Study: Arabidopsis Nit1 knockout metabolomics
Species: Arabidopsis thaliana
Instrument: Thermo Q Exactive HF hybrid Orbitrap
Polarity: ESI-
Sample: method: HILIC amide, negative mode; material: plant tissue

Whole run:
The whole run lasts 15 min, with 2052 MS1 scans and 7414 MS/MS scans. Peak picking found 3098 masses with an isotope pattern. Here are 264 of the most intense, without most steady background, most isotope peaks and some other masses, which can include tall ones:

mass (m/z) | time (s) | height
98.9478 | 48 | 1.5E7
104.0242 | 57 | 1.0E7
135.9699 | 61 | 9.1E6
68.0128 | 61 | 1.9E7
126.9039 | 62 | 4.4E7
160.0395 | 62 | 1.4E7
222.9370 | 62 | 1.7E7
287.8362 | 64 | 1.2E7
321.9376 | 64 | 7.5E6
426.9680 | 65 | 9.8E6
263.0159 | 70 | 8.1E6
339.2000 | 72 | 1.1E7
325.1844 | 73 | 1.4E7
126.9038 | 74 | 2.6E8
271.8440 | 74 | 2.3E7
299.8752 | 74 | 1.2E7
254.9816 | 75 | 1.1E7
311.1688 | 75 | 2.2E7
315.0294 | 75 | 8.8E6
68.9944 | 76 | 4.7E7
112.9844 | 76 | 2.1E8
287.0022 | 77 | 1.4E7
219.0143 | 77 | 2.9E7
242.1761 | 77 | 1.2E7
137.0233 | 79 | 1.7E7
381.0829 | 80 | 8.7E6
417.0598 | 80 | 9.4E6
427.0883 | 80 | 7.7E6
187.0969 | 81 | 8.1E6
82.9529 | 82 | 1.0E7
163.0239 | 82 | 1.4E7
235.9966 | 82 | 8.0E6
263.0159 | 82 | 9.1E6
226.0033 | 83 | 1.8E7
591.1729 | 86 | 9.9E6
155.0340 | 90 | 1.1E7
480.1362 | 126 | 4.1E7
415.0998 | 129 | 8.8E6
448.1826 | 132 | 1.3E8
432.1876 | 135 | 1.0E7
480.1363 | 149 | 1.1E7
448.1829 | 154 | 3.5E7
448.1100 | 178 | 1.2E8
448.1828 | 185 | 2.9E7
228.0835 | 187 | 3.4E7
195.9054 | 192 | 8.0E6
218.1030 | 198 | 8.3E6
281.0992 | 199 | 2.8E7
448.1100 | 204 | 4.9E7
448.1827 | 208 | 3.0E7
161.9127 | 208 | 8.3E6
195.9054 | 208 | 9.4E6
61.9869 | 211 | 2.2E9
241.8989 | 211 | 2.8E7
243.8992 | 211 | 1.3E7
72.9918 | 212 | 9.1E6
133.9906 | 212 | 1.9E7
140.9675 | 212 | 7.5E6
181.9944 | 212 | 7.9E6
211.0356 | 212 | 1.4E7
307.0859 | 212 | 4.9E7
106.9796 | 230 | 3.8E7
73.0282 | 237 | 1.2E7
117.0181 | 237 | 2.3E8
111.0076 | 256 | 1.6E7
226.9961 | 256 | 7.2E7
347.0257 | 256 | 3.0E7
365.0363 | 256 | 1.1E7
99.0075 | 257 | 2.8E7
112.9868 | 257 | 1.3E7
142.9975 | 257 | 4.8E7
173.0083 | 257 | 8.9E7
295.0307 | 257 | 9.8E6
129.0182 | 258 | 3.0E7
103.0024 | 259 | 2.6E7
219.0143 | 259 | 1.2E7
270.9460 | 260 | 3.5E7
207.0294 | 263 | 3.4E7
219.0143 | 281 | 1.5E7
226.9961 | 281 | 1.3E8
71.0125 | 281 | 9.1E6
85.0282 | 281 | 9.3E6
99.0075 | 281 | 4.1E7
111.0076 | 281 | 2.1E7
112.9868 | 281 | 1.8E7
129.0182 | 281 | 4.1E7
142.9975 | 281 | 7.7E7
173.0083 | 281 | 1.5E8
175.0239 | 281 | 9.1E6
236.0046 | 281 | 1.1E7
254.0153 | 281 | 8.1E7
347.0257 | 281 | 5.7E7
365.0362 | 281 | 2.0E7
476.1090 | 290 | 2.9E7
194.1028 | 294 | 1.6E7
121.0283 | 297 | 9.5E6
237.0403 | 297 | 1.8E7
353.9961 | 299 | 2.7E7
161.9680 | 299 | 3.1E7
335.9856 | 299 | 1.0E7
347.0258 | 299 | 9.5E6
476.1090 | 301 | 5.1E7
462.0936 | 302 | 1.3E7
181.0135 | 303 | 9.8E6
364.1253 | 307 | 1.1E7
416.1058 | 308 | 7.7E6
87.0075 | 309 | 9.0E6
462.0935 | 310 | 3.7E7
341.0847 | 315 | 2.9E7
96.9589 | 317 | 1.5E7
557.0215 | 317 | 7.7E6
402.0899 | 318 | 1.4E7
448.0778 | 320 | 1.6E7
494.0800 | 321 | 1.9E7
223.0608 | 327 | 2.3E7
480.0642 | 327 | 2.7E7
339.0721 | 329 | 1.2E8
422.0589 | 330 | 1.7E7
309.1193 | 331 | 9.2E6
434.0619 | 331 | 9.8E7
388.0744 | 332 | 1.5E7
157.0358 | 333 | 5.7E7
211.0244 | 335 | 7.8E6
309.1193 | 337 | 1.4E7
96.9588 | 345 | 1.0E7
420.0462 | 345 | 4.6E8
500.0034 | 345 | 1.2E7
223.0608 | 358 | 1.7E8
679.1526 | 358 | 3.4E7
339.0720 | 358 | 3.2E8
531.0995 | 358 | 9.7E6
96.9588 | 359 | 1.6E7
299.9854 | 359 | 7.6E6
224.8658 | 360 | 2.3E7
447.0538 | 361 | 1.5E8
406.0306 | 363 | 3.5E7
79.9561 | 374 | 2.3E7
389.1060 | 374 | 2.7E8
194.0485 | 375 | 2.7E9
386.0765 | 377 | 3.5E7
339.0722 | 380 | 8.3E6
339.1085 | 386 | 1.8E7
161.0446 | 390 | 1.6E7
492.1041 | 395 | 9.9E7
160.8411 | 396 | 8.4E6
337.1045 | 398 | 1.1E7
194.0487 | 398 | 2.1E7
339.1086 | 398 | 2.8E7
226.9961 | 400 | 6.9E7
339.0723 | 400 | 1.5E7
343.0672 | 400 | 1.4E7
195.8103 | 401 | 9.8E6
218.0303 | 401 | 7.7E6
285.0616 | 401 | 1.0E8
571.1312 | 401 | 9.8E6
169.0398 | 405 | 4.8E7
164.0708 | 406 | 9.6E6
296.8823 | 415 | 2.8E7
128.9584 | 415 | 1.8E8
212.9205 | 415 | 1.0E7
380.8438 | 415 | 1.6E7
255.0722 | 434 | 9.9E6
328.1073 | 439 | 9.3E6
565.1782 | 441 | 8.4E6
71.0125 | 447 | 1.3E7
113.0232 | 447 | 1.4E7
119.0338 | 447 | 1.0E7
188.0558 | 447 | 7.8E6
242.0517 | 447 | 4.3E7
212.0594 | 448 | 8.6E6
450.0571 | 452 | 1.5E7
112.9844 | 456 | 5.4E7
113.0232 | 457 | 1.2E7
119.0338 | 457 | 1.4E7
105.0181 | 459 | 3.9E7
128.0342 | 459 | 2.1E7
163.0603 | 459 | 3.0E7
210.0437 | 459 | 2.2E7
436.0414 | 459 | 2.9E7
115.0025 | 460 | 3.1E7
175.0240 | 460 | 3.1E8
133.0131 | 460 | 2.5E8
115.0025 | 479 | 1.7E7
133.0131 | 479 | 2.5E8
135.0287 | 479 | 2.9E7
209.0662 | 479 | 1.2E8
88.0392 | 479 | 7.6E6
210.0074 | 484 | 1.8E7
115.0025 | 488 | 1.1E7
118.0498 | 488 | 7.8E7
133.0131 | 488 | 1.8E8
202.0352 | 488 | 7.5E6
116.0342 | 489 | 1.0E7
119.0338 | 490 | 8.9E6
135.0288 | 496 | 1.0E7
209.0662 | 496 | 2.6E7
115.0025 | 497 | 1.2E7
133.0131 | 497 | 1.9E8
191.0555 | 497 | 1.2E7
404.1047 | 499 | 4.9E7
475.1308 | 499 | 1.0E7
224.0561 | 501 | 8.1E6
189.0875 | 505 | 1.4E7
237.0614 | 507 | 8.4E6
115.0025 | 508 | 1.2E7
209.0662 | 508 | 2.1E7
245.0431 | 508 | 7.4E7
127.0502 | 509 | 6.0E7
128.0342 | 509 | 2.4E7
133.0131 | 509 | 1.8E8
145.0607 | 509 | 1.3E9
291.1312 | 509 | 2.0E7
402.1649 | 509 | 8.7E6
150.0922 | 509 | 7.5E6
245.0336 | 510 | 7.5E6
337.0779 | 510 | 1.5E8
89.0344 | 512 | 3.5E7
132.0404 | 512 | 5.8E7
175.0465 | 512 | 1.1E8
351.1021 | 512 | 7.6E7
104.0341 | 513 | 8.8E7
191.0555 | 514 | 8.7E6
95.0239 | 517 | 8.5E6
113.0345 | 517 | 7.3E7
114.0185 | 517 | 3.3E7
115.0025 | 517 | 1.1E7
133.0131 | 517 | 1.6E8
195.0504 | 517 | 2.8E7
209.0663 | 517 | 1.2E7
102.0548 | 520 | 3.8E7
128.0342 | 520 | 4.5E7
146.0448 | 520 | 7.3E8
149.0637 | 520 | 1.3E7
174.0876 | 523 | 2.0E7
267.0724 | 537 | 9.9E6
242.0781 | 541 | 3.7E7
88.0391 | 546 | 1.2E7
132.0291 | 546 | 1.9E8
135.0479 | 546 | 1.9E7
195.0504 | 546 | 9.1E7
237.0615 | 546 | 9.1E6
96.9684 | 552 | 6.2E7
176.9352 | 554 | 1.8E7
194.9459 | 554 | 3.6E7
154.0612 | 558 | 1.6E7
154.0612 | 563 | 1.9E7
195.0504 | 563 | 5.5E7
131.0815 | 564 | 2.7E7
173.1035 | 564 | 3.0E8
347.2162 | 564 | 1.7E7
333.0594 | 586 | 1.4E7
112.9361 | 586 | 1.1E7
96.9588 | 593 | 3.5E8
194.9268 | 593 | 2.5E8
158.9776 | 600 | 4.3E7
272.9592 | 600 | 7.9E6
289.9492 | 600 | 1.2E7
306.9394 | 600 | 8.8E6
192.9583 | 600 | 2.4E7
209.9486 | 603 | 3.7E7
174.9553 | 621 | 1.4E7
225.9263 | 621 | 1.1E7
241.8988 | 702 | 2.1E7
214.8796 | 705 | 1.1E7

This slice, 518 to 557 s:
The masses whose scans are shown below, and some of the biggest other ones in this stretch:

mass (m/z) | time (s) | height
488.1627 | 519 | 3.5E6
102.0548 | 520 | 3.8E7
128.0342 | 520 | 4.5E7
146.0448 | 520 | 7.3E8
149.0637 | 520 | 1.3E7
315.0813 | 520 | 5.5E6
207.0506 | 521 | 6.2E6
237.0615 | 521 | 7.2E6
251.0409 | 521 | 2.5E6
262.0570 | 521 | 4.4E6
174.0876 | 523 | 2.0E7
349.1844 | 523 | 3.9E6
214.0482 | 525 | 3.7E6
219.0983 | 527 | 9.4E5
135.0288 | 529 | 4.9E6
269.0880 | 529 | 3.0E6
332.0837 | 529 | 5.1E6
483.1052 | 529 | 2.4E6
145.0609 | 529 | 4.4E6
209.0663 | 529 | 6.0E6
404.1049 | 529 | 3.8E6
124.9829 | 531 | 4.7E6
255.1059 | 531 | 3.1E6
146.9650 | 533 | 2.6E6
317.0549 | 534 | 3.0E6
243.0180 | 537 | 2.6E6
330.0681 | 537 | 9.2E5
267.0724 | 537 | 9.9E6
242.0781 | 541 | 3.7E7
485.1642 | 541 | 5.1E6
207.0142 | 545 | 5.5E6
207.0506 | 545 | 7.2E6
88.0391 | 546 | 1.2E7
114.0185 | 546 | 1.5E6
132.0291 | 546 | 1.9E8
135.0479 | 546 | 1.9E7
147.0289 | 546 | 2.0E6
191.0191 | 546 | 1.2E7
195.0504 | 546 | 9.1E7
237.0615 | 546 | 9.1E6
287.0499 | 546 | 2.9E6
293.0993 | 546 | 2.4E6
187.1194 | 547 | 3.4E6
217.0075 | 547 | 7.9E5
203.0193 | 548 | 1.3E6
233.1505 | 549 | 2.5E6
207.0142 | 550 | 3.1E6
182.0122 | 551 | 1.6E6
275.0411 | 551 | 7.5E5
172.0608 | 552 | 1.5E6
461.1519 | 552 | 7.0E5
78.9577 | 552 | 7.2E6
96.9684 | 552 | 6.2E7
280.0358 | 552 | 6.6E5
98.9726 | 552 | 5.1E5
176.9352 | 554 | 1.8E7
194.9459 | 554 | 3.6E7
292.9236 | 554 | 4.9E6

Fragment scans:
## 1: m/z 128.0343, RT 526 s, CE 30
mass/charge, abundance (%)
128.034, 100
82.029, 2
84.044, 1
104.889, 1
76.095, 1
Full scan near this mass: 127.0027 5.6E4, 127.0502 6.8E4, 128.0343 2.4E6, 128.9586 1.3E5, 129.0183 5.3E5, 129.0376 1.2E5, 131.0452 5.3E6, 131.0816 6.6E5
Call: Composition C5H6NO3-; not identified further. This scan alone may not settle the call.
Peak assignments: 82.029: C4H4NO- (loss of CH2O2) | 84.044: C4H6NO- (loss of CO2) | 128.034: C5H6NO3- (precursor)

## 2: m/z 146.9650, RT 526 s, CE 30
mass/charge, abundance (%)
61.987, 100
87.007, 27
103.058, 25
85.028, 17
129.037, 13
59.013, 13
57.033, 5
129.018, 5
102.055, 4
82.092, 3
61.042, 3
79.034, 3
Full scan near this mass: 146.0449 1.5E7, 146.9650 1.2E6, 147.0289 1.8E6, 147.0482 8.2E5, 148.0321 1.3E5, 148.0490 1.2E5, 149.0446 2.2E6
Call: No confident formula. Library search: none. The spectrum may be mixed.

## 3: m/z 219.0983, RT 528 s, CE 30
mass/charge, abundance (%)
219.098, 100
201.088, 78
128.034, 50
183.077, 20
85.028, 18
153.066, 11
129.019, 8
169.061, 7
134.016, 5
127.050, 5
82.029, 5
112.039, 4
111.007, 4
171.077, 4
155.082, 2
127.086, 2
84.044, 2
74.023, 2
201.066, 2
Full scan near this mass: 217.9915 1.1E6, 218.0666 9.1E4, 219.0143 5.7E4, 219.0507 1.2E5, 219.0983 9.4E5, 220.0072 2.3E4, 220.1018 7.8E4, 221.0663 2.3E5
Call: Precursor loses C3H9NO2 to 128.034. Small ions: 128.034 C5H6NO3-, 112.039 C5H6NO2-, 111.007 C5H3O3-, 85.028 C4H5O2-, 82.029 C4H4NO-. No confident formula. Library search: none.

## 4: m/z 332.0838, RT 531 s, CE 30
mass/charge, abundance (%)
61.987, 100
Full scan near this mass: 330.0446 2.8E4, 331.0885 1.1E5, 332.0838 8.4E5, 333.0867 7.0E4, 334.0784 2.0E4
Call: Composition C9H18NO12-; not identified further. This scan alone may not settle the call.

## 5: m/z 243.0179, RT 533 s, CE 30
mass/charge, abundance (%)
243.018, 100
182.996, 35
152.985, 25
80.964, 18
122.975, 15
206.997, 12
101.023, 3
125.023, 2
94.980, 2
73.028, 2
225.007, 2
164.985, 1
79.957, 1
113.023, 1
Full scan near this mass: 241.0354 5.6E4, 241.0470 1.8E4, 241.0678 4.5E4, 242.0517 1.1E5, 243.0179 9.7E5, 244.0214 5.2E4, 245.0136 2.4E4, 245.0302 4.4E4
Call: Precursor loses C2H4O2 to 182.996, C6H10O5 to 80.964. Ranked ion formulas (unconfirmed): C6H11O8S-, score 0.79; C7H7N4O4S-, score 0.10. The first would be C6H12O8S as [M-H]-. Assuming C6H11O8S-: fragments: 182.996 C4H7O6S-, 152.985 C3H5O5S-, 125.023 C6H5O3-, 122.975 C2H3O4S-, 101.023 C4H5O3-, 94.980 CH3O3S-, 80.964 HO3S-, 73.028 C3H5O2-. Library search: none.

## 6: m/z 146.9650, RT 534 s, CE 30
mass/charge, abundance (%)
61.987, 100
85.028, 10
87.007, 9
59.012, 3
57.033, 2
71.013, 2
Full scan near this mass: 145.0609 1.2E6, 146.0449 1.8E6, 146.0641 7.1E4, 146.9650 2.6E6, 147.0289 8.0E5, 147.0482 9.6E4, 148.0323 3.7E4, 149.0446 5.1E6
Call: No confident formula. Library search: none.

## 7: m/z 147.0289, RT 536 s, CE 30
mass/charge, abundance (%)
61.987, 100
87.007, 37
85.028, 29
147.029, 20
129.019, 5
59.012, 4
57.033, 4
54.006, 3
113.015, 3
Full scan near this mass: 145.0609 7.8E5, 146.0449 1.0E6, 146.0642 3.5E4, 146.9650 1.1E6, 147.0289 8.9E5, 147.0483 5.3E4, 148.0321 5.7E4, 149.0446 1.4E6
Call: Composition C5H7O5-; not identified further. Much of the strong signal is not assigned to this ion. The spectrum may be mixed.

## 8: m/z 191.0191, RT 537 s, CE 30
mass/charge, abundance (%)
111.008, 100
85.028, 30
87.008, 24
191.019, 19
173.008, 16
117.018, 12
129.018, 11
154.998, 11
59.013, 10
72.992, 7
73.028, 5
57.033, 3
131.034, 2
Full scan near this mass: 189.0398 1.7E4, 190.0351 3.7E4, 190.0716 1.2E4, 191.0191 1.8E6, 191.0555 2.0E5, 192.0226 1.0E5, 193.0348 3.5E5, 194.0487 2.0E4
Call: Likely Citric acid, O=C(O)CC(O)(CC(=O)O)C(=O)O or a close isomer (C6H8O7, [M-H]-).
Peak assignments: 59.013: C2H3O2- | 72.992: C2HO3- | 73.028: C3H5O2- | 85.028: C4H5O2- | 87.008: C3H3O3- | 111.008: C5H3O3- (loss of CH4O4) | 117.018: C4H5O4- (loss of C2H2O3) | 129.018: C5H5O4- (loss of CH2O3) | 173.008: C6H5O6- (loss of H2O) | 191.019: C6H7O7- (precursor)
Possible structures for C6H8O7 [M-H]- (probability): Citric acid, O=C(O)CC(O)(CC(=O)O)C(=O)O (0.46) | other (0.54)

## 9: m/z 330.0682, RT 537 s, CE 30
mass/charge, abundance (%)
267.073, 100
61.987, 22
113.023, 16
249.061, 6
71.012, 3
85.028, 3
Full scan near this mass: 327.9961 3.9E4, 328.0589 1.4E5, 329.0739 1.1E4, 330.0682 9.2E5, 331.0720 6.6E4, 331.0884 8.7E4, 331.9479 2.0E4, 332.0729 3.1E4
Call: Small ions: 113.023 C5H5O3-. Commonly read as 113.023 (hexuronic acid or hexose fragment), though other structures fit. No confident formula. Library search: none.

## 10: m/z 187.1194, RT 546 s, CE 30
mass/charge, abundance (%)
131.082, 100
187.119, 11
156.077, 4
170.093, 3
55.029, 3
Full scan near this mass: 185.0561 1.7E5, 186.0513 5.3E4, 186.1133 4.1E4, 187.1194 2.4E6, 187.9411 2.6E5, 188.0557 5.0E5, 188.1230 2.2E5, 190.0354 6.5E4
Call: [M-H]- of C7H16N4O2, probably Targinine, CNC(=N)NCCCC(N)C(=O)O.
Peak assignments: 131.082: C5H11N2O2- from *NCCCC(N)C(=O)O | 187.119: C7H15N4O2- (precursor)
Possible structures for C7H16N4O2 [M-H]- (probability): Targinine, CNC(=N)NCCCC(N)C(=O)O (0.86) | other (0.14)

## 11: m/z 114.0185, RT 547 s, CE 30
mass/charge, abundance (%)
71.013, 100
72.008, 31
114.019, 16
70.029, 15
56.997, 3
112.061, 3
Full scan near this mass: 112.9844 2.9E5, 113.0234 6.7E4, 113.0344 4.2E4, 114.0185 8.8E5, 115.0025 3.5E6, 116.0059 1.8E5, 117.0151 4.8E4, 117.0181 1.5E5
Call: Precursor loses C2H2O to 72.008, HNCO to 71.013, CO2 to 70.029. Small ions: 72.008 C2H2NO2-, 71.013 C3H3O2-, 70.029 C3H4NO-. No confident formula. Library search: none.

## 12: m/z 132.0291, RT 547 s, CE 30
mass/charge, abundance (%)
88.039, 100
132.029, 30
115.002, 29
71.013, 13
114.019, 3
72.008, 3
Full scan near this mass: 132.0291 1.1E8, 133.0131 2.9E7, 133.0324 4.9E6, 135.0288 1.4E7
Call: [M-H]- of C4H7NO4; best candidate, uncertain: Aspartic acid, NC(CC(=O)O)C(=O)O.
Peak assignments: 71.013: C3H3O2- (loss of CH3NO2) | 88.039: C3H6NO2- (loss of CO2) | 115.002: C4H3O4- (loss of NH3) | 132.029: C4H6NO4- (precursor)
Possible structures for C4H7NO4 [M-H]- (probability): Aspartic acid, NC(CC(=O)O)C(=O)O (0.55) | other (0.45)

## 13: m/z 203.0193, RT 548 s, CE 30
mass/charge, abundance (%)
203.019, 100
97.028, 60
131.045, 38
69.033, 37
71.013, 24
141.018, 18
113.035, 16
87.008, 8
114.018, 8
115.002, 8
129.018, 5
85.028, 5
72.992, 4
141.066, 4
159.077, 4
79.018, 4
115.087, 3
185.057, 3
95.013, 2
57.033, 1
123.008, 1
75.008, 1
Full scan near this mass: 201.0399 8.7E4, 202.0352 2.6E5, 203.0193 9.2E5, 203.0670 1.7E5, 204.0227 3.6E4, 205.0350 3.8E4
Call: [M-H]- of C7H8O7; best candidate, uncertain: Daucic acid, O=C(O)C1=CC(O)C(O)C(C(=O)O)O1.
Peak assignments: 69.033: C4H5O- | 71.013: C3H3O2- | 72.992: C2HO3- | 79.018: C5H3O- | 85.028: C4H5O2- | 87.008: C3H3O3- | 97.028: C5H5O2- | 115.002: C4H3O4- (loss of C3H4O3) | 129.018: C5H5O4- (loss of C2H2O3) | 141.018: C6H5O4- (loss of CH2O3) | 203.019: C7H7O7- (precursor)
Possible structures for C7H8O7 [M-H]- (probability): Daucic acid, O=C(O)C1=CC(O)C(O)C(C(=O)O)O1 (0.60) | O=C(O)CC(O)C1OC(=O)C(O)=C1O (0.04) | other (0.36)

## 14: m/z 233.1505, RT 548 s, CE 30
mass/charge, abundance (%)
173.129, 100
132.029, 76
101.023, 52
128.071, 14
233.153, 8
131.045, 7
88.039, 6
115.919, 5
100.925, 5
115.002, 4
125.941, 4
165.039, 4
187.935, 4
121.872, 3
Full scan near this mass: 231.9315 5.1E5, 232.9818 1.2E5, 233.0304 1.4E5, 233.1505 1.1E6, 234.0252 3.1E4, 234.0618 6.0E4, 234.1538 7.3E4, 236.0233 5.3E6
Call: Small ions: 101.023 C4H5O3-, 88.039 C3H6NO2-. No confident formula. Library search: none.

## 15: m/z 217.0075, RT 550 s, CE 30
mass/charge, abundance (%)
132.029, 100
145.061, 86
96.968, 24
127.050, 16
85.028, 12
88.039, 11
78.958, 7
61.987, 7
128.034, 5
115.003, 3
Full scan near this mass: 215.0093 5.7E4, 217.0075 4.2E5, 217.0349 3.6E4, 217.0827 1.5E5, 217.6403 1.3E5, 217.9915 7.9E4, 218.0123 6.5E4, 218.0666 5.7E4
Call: No confident formula. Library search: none.

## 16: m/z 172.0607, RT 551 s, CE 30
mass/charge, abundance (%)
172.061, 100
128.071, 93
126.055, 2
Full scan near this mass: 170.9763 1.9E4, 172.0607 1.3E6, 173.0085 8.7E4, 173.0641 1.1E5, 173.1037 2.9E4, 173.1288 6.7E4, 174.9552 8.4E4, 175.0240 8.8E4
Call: C7H10NO4-; most likely C7H11NO4 as [M-H]-. No structure assigned. This scan alone may not settle the call.
Peak assignments: 128.071: C6H10NO2- (loss of CO2) | 172.061: C7H10NO4- (precursor)

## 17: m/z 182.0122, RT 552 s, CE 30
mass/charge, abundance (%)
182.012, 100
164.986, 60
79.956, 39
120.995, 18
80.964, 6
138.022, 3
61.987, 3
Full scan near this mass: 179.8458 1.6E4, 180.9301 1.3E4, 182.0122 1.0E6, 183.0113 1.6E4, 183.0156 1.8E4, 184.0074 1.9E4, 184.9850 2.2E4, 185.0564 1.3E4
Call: Likely inorganic or metal-containing ion.

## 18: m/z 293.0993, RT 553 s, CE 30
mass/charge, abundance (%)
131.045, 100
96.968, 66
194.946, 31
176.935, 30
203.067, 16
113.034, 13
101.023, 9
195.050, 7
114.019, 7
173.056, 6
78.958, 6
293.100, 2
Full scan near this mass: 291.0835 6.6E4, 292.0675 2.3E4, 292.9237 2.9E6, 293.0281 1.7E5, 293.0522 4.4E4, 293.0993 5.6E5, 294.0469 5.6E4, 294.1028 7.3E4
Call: C10H17N2O8-; most likely C10H18N2O8 as [M-H]-. No structure assigned. This scan alone may not settle the call. The spectrum may be mixed.
Peak assignments: 101.023: C4H5O3- | 113.034: C4H5N2O2- | 114.019: C4H4NO3- | 131.045: C4H7N2O3- | 173.056: C6H9N2O4- | 195.050: C6H11O7- (loss of C4H6N2O) | 203.067: C7H11N2O5- (loss of C3H6O3)
Possible structures for C10H18N2O8 [M-H]- (probability): NC(=O)CC(N)C(=O)OCC1OC(O)C(O)C(O)C1O (0.07) | NC(=O)CC(N)C(=O)OCC(=O)C(O)C(O)C(O)CO (0.05) | other (0.88)

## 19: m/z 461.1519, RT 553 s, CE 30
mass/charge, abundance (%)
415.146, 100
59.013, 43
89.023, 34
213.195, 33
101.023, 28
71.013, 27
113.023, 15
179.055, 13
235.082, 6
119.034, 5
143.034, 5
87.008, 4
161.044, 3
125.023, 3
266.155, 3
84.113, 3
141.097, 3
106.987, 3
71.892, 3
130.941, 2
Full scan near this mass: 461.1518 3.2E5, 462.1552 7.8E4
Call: Composition C16H29O15-; not identified further. Class: Glycerolipids.
Peak assignments: 59.013: C2H3O2- | 71.013: C3H3O2- | 89.023: C3H5O3- | 101.023: C4H5O3- | 113.023: C5H5O3- | 119.034: C4H7O4- | 143.034: C6H7O4- | 179.055: C6H11O6-

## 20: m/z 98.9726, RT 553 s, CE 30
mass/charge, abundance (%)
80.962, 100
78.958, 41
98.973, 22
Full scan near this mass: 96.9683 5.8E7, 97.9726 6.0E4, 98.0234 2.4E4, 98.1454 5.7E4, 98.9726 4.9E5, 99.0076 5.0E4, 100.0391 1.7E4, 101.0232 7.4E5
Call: Likely inorganic or metal-containing ion.

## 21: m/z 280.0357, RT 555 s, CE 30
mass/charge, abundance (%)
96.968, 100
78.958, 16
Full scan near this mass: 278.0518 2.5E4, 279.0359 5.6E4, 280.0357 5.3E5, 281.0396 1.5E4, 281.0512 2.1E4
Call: Likely inorganic or metal-containing ion.

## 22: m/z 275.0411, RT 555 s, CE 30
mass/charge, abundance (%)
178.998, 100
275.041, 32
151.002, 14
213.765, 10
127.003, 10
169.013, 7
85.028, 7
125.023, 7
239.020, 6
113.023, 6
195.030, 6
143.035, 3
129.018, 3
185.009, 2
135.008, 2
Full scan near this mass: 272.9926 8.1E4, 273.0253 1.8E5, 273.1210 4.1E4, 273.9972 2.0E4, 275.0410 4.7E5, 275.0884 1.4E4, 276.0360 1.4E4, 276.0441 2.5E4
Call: Ion formula probably C10H11O9-.
Peak assignments: 85.028: C4H5O2- | 113.023: C5H5O3- | 125.023: C6H5O3- | 127.003: C5H3O4- | 169.013: C7H5O5- | 275.041: C10H11O9- (precursor)

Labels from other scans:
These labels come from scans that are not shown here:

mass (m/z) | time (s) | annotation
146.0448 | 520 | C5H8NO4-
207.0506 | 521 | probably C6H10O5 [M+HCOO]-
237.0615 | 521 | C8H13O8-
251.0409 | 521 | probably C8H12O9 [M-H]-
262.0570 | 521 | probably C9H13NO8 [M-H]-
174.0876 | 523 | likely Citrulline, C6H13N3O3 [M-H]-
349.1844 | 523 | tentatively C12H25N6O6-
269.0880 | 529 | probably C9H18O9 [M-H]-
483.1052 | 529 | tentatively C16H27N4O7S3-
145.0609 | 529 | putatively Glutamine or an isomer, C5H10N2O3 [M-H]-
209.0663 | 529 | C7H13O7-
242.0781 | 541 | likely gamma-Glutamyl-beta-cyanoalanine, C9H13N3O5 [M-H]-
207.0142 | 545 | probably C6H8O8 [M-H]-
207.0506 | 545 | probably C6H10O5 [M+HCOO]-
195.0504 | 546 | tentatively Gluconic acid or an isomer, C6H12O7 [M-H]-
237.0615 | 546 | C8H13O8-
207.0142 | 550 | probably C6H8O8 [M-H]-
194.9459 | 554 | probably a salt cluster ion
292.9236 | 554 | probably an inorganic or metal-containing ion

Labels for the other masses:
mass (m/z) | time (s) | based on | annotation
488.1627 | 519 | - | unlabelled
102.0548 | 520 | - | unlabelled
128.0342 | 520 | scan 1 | probably C5H6NO3-
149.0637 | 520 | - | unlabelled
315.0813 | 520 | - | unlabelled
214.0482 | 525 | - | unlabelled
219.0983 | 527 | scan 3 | unlabelled
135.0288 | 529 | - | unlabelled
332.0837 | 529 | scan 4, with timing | probably [M+NO3]- of the molecule that gives 269.0880 (C9H18O9)
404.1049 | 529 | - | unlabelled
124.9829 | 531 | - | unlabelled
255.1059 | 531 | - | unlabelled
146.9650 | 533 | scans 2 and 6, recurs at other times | unlabelled (perhaps background, or a peak's tail)
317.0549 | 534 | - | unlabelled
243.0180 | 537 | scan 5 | unlabelled
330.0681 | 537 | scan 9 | unlabelled
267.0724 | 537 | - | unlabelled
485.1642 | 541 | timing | probably [2M-H]- of the molecule that gives 242.0781 (likely gamma-Glutamyl-beta-cyanoalanine)
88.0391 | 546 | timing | probably an in-source fragment of the molecule that gives 132.0291 (tentatively Aspartic acid)
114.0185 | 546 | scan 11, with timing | probably [M-H-H2O]- of the molecule that gives 132.0291 (tentatively Aspartic acid)
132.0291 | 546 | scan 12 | tentatively Aspartic acid, C4H7NO4 [M-H]-
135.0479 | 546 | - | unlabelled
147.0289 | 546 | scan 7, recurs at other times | probably C5H7O5- (the spectrum may be mixed) (perhaps background, or a peak's tail)
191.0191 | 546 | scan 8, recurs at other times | likely Citric acid or an isomer, C6H8O7 [M-H]- (perhaps background, or a peak's tail)
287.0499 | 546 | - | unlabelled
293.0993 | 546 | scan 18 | probably C10H18N2O8 [M-H]- (the spectrum may be mixed)
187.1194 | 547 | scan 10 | likely Targinine, C7H16N4O2 [M-H]-
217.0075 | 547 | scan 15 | unlabelled
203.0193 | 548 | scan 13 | tentatively Daucic acid, C7H8O7 [M-H]-
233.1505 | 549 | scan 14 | unlabelled
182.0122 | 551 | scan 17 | probably an inorganic or metal-containing ion
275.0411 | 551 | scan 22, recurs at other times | tentatively C10H11O9- (perhaps background, or a peak's tail)
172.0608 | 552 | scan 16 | probably C7H11NO4 [M-H]-
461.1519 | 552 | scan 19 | C16H29O15-
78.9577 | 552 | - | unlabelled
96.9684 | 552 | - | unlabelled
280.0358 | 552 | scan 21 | probably an inorganic or metal-containing ion
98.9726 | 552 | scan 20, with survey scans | probably an isotope peak of 96.9684
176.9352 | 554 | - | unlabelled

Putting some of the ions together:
- At 529 s, 2 masses probably come from one molecule, C9H18O9: 269.0880 [M-H]- and 332.0837 [M+NO3]-.
- At 541 s, 2 masses probably come from one molecule, likely gamma-Glutamyl-beta-cyanoalanine (C9H13N3O5): 242.0781 [M-H]- and 485.1642 [2M-H]-.
- At 546 s, 3 masses probably come from one molecule, tentatively Aspartic acid (C4H7NO4): 132.0291 [M-H]-, 114.0185 [M-H-H2O]- and 88.0391 fragment.